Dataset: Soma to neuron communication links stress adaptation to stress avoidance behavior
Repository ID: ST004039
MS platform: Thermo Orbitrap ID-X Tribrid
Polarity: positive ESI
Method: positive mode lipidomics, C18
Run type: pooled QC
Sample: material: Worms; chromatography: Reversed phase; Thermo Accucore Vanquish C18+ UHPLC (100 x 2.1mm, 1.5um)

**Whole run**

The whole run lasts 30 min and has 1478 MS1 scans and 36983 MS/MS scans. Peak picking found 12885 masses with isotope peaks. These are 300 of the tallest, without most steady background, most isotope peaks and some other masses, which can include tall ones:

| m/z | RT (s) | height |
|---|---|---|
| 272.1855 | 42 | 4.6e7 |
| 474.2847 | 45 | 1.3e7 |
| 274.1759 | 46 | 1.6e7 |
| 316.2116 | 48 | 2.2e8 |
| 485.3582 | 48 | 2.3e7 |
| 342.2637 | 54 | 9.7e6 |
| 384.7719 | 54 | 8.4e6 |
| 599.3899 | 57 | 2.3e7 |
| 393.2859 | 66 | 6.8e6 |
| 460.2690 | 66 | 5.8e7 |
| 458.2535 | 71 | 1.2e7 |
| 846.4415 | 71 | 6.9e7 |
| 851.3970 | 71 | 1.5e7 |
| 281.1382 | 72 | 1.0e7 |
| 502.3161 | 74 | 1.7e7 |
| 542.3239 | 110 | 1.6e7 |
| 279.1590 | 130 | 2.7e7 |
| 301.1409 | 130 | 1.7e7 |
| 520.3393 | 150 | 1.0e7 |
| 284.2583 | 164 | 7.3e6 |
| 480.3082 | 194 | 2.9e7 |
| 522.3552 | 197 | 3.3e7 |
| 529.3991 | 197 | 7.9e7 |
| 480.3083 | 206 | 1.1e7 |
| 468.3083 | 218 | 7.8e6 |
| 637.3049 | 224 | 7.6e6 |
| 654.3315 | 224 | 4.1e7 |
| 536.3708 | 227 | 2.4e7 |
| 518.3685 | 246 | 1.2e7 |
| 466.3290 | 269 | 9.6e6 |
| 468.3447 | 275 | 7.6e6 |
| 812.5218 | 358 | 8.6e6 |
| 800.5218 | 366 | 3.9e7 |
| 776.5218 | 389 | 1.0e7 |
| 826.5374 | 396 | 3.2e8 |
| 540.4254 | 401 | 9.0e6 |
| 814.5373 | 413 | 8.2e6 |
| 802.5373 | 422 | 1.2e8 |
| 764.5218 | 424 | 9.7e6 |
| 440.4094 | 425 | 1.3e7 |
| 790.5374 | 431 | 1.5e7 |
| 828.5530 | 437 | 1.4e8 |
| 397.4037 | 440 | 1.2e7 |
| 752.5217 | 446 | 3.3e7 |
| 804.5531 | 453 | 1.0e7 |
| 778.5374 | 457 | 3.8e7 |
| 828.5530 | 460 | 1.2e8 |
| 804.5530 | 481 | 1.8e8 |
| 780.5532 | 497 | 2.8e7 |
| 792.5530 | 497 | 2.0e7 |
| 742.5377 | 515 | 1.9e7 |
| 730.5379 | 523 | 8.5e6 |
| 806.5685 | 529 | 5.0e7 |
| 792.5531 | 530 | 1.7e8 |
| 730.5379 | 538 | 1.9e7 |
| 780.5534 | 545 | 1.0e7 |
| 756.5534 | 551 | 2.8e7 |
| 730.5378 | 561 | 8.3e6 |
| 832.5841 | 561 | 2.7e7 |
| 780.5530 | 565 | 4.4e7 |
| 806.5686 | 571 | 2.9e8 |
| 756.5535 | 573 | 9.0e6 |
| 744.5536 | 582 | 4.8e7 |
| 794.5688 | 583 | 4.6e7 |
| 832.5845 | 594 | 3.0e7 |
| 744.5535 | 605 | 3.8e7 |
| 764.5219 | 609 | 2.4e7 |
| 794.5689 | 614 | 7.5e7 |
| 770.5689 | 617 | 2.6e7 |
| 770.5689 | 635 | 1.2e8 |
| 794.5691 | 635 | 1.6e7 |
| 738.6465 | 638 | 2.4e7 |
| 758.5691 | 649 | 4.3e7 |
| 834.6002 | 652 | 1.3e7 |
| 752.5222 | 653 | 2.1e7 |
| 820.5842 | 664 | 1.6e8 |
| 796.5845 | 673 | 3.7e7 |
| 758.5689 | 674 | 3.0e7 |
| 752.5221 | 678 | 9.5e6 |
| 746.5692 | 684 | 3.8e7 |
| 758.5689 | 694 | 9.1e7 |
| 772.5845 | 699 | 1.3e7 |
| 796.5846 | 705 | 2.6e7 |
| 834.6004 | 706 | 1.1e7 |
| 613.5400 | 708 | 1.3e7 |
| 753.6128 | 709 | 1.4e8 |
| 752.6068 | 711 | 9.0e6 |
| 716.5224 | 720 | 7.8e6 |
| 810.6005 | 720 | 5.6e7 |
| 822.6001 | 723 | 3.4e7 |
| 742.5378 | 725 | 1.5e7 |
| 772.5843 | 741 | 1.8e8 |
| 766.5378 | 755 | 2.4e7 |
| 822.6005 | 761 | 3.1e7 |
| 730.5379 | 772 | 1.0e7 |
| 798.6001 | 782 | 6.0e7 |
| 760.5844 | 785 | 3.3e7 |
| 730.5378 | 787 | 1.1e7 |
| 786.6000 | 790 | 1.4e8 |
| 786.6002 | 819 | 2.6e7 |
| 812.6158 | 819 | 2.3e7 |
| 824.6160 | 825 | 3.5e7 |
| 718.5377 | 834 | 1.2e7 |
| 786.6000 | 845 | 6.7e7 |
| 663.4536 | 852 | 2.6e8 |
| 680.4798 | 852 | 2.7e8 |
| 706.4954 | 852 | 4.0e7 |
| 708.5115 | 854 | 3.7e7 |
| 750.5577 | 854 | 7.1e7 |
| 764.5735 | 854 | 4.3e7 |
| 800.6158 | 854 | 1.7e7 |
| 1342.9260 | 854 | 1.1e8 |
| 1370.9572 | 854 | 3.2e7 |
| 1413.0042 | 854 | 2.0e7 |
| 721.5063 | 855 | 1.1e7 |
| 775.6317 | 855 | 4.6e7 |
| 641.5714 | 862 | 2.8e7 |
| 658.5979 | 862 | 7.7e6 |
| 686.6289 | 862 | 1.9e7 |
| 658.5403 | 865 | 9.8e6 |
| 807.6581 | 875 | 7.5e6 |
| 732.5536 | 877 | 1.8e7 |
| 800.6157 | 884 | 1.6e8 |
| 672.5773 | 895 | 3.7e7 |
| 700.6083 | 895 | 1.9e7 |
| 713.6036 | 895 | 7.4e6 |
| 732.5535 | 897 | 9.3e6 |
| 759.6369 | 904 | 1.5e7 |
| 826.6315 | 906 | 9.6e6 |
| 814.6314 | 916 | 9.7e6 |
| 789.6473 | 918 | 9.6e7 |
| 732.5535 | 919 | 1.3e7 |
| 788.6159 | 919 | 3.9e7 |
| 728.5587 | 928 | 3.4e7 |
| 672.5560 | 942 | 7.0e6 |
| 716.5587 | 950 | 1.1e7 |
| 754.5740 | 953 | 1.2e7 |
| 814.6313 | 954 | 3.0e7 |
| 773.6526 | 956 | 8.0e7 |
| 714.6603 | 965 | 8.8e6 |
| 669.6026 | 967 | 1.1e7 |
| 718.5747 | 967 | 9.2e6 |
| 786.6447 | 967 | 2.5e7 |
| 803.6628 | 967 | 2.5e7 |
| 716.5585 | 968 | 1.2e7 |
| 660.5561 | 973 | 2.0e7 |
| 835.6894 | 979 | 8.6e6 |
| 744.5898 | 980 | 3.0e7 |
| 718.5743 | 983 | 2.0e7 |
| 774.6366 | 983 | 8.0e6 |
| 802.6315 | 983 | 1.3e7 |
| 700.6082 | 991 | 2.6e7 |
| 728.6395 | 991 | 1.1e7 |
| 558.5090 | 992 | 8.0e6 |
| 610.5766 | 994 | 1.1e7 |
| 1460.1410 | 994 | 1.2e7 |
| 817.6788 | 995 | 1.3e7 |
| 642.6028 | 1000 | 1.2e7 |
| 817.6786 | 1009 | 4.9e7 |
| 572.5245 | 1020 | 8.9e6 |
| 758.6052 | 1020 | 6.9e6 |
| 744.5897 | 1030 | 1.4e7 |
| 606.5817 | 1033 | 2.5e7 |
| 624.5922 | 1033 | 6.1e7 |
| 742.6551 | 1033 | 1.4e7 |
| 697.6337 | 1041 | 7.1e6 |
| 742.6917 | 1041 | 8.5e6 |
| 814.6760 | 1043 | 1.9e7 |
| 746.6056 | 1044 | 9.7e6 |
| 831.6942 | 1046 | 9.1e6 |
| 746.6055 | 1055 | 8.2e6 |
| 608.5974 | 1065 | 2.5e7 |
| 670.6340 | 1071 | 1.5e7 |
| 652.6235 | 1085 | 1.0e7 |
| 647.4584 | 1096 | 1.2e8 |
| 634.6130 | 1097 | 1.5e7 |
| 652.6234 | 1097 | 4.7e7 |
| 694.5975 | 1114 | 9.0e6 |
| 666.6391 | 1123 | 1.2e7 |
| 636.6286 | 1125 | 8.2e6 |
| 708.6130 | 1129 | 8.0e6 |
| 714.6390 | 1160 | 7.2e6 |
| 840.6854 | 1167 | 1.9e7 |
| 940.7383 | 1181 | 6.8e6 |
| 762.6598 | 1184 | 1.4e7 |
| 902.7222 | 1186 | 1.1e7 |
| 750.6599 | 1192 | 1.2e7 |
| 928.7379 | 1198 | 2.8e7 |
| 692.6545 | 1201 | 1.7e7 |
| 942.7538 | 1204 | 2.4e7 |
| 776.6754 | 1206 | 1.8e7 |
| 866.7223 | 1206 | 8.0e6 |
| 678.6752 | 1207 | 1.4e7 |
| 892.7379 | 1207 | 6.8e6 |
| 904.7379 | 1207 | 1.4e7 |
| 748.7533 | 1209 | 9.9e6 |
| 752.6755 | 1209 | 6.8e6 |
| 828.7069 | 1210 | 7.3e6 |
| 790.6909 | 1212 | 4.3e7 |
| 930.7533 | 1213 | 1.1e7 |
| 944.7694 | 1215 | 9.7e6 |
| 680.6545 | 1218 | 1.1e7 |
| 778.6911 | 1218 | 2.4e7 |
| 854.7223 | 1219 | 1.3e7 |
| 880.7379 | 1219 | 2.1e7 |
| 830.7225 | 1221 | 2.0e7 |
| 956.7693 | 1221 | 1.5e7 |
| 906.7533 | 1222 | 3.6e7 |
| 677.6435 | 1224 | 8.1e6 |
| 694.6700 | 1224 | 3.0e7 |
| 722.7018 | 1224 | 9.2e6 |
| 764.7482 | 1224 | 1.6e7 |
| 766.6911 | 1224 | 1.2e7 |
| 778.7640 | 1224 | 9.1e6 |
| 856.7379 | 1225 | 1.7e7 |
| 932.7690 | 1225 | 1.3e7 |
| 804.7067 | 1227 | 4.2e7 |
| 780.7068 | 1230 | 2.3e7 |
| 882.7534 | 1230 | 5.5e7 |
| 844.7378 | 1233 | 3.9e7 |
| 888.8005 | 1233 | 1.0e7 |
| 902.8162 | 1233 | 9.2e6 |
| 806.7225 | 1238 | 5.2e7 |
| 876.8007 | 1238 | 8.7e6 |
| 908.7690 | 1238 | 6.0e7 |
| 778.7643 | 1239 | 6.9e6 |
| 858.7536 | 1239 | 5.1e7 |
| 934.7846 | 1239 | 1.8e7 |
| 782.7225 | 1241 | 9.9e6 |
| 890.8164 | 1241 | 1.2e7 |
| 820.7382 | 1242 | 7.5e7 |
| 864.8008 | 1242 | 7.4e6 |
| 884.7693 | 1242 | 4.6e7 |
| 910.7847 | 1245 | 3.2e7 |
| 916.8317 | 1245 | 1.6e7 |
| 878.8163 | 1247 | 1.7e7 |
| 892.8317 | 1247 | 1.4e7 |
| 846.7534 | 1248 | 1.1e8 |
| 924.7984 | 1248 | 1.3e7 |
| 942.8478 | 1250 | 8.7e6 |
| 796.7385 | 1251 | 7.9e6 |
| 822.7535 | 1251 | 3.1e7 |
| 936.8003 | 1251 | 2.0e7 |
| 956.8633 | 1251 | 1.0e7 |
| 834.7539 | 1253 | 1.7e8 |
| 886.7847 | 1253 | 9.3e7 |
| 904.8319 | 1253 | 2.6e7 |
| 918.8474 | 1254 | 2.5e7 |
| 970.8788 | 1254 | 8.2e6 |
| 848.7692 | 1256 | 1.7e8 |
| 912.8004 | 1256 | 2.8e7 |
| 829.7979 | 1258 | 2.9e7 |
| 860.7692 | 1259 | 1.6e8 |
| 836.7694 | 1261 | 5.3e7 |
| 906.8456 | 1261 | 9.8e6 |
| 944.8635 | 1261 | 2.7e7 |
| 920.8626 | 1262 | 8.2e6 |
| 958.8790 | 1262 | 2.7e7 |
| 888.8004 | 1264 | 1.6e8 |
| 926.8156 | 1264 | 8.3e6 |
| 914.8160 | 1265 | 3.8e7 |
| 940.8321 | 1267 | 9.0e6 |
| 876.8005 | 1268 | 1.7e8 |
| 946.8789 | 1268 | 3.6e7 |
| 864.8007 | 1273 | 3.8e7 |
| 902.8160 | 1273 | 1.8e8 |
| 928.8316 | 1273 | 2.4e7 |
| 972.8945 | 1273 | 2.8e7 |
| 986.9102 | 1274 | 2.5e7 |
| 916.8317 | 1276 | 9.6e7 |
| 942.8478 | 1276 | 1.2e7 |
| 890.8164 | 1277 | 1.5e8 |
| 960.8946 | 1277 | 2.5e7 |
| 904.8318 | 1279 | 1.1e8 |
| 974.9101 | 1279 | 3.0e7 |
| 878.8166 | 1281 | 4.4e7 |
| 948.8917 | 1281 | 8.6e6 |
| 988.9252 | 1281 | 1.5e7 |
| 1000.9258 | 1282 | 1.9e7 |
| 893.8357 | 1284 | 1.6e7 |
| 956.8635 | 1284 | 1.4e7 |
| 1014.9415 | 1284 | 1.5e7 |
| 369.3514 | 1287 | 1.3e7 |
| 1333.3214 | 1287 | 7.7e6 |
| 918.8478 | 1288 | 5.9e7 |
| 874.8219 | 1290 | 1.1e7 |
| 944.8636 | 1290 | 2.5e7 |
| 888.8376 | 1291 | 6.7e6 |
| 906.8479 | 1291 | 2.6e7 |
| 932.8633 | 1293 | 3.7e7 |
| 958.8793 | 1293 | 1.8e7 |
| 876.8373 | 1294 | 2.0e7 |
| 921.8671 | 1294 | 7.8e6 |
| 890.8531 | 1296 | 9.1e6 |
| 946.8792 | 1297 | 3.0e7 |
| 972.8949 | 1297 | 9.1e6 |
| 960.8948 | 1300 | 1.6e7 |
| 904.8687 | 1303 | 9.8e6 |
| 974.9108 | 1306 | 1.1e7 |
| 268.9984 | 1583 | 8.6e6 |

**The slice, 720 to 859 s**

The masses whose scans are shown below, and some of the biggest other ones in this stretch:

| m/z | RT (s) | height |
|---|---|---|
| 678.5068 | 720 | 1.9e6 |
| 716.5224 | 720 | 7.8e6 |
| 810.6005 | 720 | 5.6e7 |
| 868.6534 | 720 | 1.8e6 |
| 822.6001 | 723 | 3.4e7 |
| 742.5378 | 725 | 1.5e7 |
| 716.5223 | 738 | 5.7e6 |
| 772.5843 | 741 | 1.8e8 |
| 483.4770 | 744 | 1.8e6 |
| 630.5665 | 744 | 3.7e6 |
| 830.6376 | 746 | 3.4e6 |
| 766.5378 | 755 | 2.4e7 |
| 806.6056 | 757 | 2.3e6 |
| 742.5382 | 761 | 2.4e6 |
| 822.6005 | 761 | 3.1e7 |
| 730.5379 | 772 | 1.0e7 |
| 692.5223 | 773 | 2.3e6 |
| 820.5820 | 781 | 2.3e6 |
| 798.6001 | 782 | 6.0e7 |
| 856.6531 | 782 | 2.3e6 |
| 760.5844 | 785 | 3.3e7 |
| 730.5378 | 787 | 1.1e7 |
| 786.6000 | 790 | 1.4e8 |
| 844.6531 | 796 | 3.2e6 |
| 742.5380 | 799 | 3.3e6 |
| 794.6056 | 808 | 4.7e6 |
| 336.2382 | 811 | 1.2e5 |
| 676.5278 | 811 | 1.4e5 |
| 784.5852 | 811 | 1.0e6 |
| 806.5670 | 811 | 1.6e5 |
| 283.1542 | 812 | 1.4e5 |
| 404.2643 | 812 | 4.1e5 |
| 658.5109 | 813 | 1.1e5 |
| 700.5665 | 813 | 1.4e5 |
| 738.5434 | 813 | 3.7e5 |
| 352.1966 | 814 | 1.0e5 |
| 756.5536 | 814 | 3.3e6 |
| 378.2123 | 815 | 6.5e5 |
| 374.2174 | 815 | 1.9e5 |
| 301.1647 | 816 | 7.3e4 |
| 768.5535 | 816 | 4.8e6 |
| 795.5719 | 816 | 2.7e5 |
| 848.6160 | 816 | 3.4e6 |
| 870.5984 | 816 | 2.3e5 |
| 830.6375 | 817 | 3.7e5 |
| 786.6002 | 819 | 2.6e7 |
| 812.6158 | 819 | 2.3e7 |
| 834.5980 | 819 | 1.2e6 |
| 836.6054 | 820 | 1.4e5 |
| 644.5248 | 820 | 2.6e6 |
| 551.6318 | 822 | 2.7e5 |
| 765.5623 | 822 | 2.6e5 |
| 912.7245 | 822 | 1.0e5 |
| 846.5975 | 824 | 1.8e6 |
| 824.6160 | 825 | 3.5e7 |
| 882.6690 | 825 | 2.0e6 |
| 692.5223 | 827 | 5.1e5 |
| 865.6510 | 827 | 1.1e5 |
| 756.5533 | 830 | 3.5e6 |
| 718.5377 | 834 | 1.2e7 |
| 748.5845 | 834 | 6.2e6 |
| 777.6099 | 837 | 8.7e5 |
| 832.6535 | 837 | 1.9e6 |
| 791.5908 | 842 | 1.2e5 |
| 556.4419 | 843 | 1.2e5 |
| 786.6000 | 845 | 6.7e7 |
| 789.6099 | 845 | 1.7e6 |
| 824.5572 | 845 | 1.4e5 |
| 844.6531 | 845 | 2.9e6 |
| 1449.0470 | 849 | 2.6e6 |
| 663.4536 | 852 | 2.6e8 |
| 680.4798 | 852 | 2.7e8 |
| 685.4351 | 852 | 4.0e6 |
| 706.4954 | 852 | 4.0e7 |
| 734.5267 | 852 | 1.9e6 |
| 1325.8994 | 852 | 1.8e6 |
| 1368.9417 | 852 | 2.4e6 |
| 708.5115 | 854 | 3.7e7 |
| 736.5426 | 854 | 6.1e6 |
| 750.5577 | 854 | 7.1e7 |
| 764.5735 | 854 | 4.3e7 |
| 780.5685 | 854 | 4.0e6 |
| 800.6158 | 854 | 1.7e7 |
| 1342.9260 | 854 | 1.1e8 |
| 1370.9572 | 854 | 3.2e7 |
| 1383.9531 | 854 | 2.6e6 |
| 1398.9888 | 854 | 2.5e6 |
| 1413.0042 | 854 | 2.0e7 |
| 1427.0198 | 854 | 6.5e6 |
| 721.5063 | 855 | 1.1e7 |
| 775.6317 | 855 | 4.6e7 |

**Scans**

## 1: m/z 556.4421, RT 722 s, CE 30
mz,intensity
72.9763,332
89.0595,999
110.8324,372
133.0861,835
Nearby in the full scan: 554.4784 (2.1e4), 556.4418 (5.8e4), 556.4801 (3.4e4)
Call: Tentative composition C28H62NO9+.
Structure candidates for C28H58O9 [M+NH4]+, most likely first:
  Octaethylene glycol monododecyl ether, CCCCCCCCCCCCOCCOCCOCCOCCOCCOCCOCCOCCO 41%
  other 59%
Peak assignments:
  133.0861 = C6H13O3+
  89.0595 = C4H9O2+

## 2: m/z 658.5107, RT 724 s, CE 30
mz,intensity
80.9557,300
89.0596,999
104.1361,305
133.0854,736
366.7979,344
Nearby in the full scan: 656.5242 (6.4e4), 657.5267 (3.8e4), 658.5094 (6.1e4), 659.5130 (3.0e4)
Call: Likely formula C33H68O11 ([M+NH4]+, ion C33H72NO11+). Likely class: Organooxygen compounds. A better scan would help confirm this.
Structure candidates for C33H68O11 [M+NH4]+, most likely first:
  C13-Alcohol-10-ethoxylate, CCCCCCCCCCCCCOCCOCCOCCOCCOCCOCCOCCOCCOCCOCCO 18%
  other 82%
Peak assignments:
  133.0854 = C6H13O3+
  89.0596 = C4H9O2+

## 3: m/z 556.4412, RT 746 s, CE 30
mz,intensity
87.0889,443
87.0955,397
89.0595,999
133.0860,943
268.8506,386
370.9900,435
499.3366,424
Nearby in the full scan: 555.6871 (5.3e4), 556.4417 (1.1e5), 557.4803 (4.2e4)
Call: [M+NH4]+ of C28H58O9; a weak lead is Octaethylene glycol monododecyl ether, CCCCCCCCCCCCOCCOCCOCCOCCOCCOCCOCCOCCO or something close to it. Some main peaks are unassigned, so the spectrum may be mixed.

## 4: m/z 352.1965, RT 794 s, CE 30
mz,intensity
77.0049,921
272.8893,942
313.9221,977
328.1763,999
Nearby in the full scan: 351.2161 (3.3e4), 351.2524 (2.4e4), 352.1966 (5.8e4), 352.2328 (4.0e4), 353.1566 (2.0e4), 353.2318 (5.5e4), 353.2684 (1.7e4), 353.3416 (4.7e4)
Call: Tentative composition C15H30NO8+. This ion alone may not settle the call. Some main peaks are unassigned, so the spectrum may be mixed.

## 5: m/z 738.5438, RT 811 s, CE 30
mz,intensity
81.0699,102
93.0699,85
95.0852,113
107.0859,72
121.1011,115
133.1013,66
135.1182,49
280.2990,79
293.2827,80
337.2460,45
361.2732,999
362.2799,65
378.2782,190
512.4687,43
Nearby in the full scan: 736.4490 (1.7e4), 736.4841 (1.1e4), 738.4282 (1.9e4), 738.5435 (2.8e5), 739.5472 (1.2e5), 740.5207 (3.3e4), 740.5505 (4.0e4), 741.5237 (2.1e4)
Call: Ion formula C42H77NO7P+; adduct and structure open. Likely class: Glycerophospholipids.
Peak assignments:
  378.2782 = C26H36NO+
  361.2732 = C23H37O3+
  293.2827 = C20H37O+
  280.2990 = C19H38N+
  133.1013 = C10H13+
  121.1011 = C9H13+
  107.0859 = C8H11+
  95.0852 = C7H11+
  93.0699 = C7H9+
  81.0699 = C6H9+

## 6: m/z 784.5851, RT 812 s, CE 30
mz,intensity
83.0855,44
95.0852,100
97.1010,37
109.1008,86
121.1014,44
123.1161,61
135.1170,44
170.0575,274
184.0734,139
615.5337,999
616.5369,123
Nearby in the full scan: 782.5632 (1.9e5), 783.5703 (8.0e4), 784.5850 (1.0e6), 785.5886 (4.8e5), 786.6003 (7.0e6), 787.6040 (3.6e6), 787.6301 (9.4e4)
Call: Likely formula C44H82NO8P ([M+H]+, ion C44H83NO8P+). Likely class: Glycerophospholipids.
Structure candidates for C44H82NO8P [M+H]+, most likely first:
  CCCCCC=CCC=CCCCCCCCC(=O)OCC(COP(=O)(O)OCCN(C)C)OC(=O)CCCCCCCCC=CCCCCCCCC (in silico) 10%
  other 90%
Peak assignments:
  615.5337 = C40H71O4+
  184.0734 = C5H15NO4P+
  170.0575 = C4H13NO4P+
  135.1170 = C10H15+
  123.1161 = C9H15+
  121.1014 = C9H13+
  109.1008 = C8H13+
  95.0852 = C7H11+
  83.0855 = C6H11+

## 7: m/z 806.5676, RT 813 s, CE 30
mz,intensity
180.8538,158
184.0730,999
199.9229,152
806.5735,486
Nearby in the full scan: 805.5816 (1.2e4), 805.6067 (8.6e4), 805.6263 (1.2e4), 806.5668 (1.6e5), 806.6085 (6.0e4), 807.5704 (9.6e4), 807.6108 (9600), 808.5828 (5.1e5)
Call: Ion formula C44H82NNaO8P+; adduct and structure open. Likely class: Glycerophospholipids. This ion alone may not settle the call.

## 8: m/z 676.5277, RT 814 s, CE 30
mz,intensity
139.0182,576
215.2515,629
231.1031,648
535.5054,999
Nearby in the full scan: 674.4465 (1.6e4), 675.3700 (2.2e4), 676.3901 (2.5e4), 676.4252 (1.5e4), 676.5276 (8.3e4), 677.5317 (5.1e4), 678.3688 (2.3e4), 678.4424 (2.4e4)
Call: Tentative composition C37H75NO7P+. A better scan would help confirm this.

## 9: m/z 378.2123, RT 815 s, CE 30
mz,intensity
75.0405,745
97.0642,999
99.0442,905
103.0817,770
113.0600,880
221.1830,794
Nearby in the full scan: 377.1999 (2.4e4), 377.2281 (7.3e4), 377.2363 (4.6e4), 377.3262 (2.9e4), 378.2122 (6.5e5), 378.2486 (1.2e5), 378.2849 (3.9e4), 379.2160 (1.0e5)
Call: Likely formula C17H28O8 ([M+NH4]+, ion C17H32NO8+). A better scan would help confirm this.
Structure candidates for C17H28O8 [M+NH4]+, most likely first:
  C(OCC(COCC1CO1)(COCC1CO1)COCC1CO1)C1CO1 34%
  CCC(=O)OCC(COC(=O)CC)(COC(=O)CC)COC(=O)CC 5%
  other 61%
Peak assignments:
  113.0600 = C6H9O2+
  99.0442 = C5H7O2+
  97.0642 = C6H9O+

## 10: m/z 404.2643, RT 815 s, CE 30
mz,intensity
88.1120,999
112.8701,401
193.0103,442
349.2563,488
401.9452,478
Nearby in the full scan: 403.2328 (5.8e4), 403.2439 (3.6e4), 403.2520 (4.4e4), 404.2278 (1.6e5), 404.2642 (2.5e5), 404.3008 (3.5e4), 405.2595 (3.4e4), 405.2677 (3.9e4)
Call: Tentative composition C20H38NO7+. A better scan would help confirm this.

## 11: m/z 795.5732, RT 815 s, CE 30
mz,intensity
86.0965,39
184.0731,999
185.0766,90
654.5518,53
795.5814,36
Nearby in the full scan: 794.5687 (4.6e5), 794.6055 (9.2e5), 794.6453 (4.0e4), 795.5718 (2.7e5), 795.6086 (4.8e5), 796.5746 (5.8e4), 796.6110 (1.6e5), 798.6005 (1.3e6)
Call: Ion formula C45H81NO8P+; adduct and structure open. Likely class: Glycerophospholipids. The selected precursor is its M+1 isotope peak. The spectrum may be mixed.

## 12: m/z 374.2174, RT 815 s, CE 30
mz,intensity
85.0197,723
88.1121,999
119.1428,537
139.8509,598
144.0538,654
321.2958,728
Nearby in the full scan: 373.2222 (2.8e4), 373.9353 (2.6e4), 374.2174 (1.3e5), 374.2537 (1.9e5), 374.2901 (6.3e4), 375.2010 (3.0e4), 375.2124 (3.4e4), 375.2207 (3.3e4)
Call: Tentative composition C18H32NO7+. A better scan would help confirm this. Some main peaks are unassigned, so the spectrum may be mixed. The spectrum may be mixed.

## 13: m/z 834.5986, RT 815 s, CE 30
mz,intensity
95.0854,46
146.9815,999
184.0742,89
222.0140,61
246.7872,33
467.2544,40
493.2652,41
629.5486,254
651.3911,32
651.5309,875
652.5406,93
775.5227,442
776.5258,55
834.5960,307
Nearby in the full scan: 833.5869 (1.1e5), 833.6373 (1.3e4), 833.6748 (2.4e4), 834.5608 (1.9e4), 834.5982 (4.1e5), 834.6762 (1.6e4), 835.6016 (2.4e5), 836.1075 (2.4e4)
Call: Tentative composition C46H86NNaO8P+. Likely class: Glycerophospholipids.
Peak assignments:
  834.5960 = C46H86NNaO8P+ (precursor)
  775.5227 = C43H77NaO8P+
  629.5486 = C41H73O4+
  467.2544 = C25H40O6P+
  222.0140 = C4H10NNaO6P+
  146.9815 = C2H5NaO4P+
  95.0854 = C7H11+

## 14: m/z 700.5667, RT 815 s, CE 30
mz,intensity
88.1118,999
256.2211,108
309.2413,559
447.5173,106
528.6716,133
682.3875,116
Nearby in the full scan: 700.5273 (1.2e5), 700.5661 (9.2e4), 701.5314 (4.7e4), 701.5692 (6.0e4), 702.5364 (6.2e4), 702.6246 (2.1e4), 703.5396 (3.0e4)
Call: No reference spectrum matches. Tentative formulas, best first: C47H74NO3+, score 0.26. Small ions: 88.1118 C5H14N+. The spectrum may be mixed.

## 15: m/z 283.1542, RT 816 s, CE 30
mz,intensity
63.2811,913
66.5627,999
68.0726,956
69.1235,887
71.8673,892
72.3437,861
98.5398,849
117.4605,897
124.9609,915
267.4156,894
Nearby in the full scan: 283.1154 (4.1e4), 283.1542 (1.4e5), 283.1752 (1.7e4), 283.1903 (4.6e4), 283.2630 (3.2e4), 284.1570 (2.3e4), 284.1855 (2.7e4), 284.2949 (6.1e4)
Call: Tentative composition C15H23O5+. A better scan would help confirm this. Some main peaks are unassigned, so the spectrum may be mixed. The spectrum may be mixed.

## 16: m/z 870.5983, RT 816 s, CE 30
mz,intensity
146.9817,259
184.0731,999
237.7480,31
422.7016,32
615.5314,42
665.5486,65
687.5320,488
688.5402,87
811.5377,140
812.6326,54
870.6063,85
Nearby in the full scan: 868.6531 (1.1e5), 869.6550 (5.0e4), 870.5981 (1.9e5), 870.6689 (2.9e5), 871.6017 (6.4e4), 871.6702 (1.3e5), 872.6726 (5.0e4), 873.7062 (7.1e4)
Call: Tentative composition C49H86NNaO8P+. Likely class: Glycerophospholipids. The spectrum may be mixed.
Peak assignments:
  870.6063 = C49H86NNaO8P+ (precursor)
  615.5314 = C38H72NaO4+
  146.9817 = C2H5NaO4P+

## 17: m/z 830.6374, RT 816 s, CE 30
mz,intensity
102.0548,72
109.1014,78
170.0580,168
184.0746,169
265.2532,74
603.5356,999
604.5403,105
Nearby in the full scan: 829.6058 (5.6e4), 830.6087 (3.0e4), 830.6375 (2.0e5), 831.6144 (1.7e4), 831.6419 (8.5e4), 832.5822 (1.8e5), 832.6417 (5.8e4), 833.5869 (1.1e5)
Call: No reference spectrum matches. No formula scored well. Small ions: 109.1014 C8H13+, 102.0548 C4H8NO2+.

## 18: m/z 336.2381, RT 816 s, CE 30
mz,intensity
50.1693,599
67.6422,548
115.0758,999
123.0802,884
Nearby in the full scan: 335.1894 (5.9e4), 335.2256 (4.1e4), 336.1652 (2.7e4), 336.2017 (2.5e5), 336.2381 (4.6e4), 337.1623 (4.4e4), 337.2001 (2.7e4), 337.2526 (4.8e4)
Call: Ion formula C16H34NO6+; adduct and structure open. A better scan would help confirm this. The spectrum may be mixed.
Peak assignments:
  123.0802 = C8H11O+
  115.0758 = C6H11O2+

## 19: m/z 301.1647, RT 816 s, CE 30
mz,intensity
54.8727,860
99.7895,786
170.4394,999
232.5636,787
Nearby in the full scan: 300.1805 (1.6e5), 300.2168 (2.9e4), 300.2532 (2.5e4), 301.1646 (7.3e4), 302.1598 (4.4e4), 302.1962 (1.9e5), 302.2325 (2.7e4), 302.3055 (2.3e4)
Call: Tentative composition C15H25O6+. This ion alone may not settle the call. Some main peaks are unassigned, so the spectrum may be mixed. The spectrum may be mixed.

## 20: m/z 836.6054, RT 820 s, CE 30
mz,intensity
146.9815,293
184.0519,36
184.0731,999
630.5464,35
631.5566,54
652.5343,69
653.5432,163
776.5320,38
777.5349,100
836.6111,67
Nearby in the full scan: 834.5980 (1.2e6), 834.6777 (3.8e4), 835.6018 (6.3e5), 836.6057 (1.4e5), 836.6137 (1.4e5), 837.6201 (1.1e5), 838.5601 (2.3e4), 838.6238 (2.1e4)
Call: Tentative composition C48H85NO8P+. The selected precursor is its M+2 isotope peak.

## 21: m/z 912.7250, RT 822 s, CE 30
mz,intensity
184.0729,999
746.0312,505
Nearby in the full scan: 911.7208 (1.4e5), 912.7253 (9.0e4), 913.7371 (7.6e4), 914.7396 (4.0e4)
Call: A weak lead: PC 44:4, C52H96NO8P, [M+NH4]+. The selected precursor is its M+1 isotope peak.

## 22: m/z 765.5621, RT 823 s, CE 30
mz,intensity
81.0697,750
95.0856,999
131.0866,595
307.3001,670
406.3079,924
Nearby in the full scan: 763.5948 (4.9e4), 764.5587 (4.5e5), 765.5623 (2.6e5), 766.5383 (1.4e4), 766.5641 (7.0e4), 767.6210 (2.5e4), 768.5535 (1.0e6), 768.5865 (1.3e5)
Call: A weak lead: PC O-36:6, C44H78NO7P, [M+H]+. The selected precursor is its M+1 isotope peak.

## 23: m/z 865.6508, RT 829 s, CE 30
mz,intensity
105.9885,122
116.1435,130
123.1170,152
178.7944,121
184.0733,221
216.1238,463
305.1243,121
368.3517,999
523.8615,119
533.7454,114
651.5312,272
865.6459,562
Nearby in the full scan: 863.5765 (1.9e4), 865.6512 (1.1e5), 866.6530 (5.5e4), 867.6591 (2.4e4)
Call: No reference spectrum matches. No formula scored well. Small ions: 123.1170 C9H15+, 116.1435 C7H18N+.

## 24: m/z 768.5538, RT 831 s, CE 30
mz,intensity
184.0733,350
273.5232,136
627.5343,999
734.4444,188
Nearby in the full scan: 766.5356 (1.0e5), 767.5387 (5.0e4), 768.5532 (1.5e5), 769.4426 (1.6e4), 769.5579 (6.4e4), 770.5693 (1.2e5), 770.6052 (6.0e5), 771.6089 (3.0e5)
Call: Ion formula C43H79NO8P+; adduct and structure open. Likely class: Glycerophospholipids.
Peak assignments:
  627.5343 = C41H71O4+
  184.0733 = C5H15NO4P+

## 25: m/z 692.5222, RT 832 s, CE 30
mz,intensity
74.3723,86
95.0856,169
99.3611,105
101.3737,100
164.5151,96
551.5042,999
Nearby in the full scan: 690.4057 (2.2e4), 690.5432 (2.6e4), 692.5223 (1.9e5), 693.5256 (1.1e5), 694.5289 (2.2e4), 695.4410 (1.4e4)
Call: Ion formula C37H75NO8P+; adduct and structure open.

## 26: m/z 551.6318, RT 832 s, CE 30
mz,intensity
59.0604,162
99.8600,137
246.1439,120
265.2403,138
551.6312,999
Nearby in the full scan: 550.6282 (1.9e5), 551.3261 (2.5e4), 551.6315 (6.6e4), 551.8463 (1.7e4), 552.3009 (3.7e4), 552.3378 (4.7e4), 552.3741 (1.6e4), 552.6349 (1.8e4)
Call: Tentative composition C38H80N+. The selected precursor is its M+1 isotope peak. The spectrum may be mixed.

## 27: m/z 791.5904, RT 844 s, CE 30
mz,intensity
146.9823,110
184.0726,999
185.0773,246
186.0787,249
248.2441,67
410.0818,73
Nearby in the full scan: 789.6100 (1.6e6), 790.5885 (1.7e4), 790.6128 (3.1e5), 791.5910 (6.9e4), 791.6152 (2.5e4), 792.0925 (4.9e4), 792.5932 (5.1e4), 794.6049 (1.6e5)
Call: Tentative composition C42H84N2O9P+. The spectrum may be mixed.
Peak assignments:
  184.0726 = C5H15NO4P+

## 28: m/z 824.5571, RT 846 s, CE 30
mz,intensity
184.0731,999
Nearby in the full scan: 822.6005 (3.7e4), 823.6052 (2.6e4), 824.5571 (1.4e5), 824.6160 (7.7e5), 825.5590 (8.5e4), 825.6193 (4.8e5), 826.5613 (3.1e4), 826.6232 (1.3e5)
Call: Likely the lipid PC 36:2 (C44H84NO8P, [M+K]+). This ion alone may not settle the call. The spectrum may be mixed.

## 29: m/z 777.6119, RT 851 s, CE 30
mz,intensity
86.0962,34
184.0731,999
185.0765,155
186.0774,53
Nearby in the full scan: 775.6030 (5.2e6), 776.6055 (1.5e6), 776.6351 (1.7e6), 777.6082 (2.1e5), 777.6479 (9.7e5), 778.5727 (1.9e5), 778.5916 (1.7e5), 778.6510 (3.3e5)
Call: Tentative composition C42H86N2O8P+. This ion alone may not settle the call. The spectrum may be mixed.
Peak assignments:
  184.0731 = C5H15NO4P+

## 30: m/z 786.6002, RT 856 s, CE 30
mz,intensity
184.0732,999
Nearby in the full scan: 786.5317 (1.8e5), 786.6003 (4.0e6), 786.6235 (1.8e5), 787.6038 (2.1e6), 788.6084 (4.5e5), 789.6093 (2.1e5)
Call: Appears at about the same time as scan 28, and the two masses fit one molecule, C44H84NO8P, as [M+K]+ there and [M+H]+ here. Fragments are those of a phosphatidylcholine. Mass fits PC 36:2, C44H84NO8P, as [M+H]+.
Peak assignments:
  184.0732 = C5H15NO4P+

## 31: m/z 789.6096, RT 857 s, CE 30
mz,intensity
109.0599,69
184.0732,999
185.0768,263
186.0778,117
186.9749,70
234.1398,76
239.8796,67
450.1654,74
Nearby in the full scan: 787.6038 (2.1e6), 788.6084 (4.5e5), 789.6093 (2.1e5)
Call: Tentative composition C43H86N2O8P+. This ion alone may not settle the call.
Peak assignments:
  184.0732 = C5H15NO4P+
  109.0599 = C2H9N2O3+

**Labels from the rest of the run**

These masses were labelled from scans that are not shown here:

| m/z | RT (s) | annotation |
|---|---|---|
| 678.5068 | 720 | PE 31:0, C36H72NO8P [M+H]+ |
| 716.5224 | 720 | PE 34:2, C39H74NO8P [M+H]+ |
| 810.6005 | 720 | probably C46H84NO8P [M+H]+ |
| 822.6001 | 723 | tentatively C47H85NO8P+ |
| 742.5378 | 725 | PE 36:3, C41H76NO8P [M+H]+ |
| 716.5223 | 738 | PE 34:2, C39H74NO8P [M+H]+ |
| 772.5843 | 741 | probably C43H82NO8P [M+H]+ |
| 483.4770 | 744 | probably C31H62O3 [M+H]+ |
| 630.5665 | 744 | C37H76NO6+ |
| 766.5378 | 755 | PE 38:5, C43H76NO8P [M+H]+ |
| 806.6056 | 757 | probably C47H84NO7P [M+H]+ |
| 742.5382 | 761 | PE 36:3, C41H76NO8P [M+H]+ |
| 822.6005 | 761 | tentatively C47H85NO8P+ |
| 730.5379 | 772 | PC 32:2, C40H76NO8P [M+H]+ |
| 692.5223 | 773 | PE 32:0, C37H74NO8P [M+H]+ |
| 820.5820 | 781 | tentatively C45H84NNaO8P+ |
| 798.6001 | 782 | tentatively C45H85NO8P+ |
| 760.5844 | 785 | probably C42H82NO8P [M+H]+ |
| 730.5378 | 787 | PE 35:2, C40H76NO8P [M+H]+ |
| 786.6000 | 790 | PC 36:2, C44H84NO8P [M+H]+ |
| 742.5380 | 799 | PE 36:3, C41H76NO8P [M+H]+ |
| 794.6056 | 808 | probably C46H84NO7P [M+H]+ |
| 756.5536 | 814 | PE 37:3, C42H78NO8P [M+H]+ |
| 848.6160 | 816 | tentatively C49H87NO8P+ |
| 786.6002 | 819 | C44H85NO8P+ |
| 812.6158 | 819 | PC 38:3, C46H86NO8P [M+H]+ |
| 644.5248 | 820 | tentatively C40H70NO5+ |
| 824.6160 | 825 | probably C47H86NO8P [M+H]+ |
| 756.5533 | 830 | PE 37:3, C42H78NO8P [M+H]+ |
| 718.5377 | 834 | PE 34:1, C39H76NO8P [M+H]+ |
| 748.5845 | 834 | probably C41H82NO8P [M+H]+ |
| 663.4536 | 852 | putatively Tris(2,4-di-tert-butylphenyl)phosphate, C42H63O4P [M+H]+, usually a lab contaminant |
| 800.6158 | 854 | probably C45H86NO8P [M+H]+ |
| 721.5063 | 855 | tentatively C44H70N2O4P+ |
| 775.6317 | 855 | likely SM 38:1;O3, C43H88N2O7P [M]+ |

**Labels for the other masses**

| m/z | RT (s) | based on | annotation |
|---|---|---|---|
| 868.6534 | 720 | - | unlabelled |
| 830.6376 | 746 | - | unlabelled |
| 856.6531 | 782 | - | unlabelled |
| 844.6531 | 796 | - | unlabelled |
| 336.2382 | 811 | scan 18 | probably C16H34NO6+ (the spectrum may be mixed) |
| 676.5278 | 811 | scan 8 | tentatively C37H75NO7P+ |
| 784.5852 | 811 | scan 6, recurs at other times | probably C44H82NO8P [M+H]+ (perhaps background, or a peak's tail) |
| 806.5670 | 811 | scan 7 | probably C44H82NNaO8P+ |
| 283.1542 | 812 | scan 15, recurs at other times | tentatively C15H23O5+ (the spectrum may be mixed) (perhaps background, or a peak's tail) |
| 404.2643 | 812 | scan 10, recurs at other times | tentatively C20H38NO7+ (perhaps background, or a peak's tail) |
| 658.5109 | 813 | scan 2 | probably C33H68O11 [M+NH4]+ |
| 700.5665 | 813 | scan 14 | unlabelled |
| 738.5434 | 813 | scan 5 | C42H77NO7P+ |
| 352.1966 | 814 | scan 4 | tentatively C15H30NO8+ (the spectrum may be mixed) |
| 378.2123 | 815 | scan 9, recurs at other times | probably C17H28O8 [M+NH4]+ (perhaps background, or a peak's tail) |
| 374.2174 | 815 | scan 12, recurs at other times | tentatively C18H32NO7+ (the spectrum may be mixed) (perhaps background, or a peak's tail) |
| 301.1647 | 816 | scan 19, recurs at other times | tentatively C15H25O6+ (the spectrum may be mixed) (perhaps background, or a peak's tail) |
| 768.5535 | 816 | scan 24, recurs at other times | C43H79NO8P+ (perhaps background, or a peak's tail) |
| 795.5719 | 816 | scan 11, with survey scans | probably an isotope peak of 794.5684 |
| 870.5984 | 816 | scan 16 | tentatively C49H86NNaO8P+ (the spectrum may be mixed) |
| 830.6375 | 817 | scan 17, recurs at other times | unlabelled (perhaps background, or a peak's tail) |
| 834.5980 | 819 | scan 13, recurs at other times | tentatively C46H86NNaO8P+ (perhaps background, or a peak's tail) |
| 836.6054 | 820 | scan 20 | perhaps an isotope peak of C48H85NO8P+ |
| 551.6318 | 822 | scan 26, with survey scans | probably an isotope peak of 550.6284 |
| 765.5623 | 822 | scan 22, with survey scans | probably an isotope peak of 764.5587 |
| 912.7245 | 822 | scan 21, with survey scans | probably an isotope peak of 911.7209 |
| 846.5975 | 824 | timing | probably [M+Na]+ of the molecule that gives 824.6160 (C47H86NO8P) |
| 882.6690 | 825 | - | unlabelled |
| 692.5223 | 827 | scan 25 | probably C37H75NO8P+ |
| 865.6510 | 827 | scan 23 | unlabelled |
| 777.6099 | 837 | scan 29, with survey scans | probably an isotope peak of 774.6003, and not the ion that its scan alone suggests |
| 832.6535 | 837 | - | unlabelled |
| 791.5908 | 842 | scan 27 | tentatively C42H84N2O9P+ (the spectrum may be mixed) |
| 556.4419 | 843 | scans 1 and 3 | tentatively Octaethylene glycol monododecyl ether or an isomer, C28H58O9 [M+NH4]+ (the spectrum may be mixed), usually a lab contaminant |
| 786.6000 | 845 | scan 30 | PC 36:2, C44H84NO8P [M+H]+ |
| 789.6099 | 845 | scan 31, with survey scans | probably an isotope peak of 786.6000, and not the ion that its scan alone suggests |
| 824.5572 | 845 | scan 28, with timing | probably [M+K]+ of the molecule that gives 786.6000 (PC 36:2) |
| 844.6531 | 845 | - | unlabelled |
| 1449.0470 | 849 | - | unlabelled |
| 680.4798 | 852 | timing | probably [M+NH4]+ of the molecule that gives 663.4536 (putatively Tris(2,4-di-tert-butylphenyl)phosphate), usually a lab contaminant |
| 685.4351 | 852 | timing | probably [M+Na]+ of the molecule that gives 663.4536 (putatively Tris(2,4-di-tert-butylphenyl)phosphate), usually a lab contaminant |
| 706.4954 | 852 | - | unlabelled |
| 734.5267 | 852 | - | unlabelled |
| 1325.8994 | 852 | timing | probably [2M+H]+ of the molecule that gives 663.4536 (putatively Tris(2,4-di-tert-butylphenyl)phosphate), usually a lab contaminant |
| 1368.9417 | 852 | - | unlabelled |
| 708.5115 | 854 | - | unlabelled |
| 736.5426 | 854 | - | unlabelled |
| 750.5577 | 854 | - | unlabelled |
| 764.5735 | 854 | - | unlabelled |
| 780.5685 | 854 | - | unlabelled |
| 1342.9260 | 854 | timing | probably [2M+NH4]+ of the molecule that gives 663.4536 (putatively Tris(2,4-di-tert-butylphenyl)phosphate), usually a lab contaminant |
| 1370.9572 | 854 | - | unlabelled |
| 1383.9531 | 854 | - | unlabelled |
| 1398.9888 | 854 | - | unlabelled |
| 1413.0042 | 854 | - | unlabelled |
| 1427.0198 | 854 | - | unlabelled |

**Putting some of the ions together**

- At 825 s, 2 masses probably come from one molecule, C47H86NO8P: 824.6160 [M+H]+ and 846.5975 [M+Na]+.
- At 845 s, 2 masses probably come from one molecule, PC 36:2 (C44H84NO8P): 786.6000 [M+H]+ and 824.5572 [M+K]+.
- At 852 s, 5 masses probably come from one molecule, putatively Tris(2,4-di-tert-butylphenyl)phosphate (C42H63O4P), usually a lab contaminant: 663.4536 [M+H]+, 685.4351 [M+Na]+, 680.4798 [M+NH4]+, 1325.8994 [2M+H]+ and 1342.9260 [2M+NH4]+.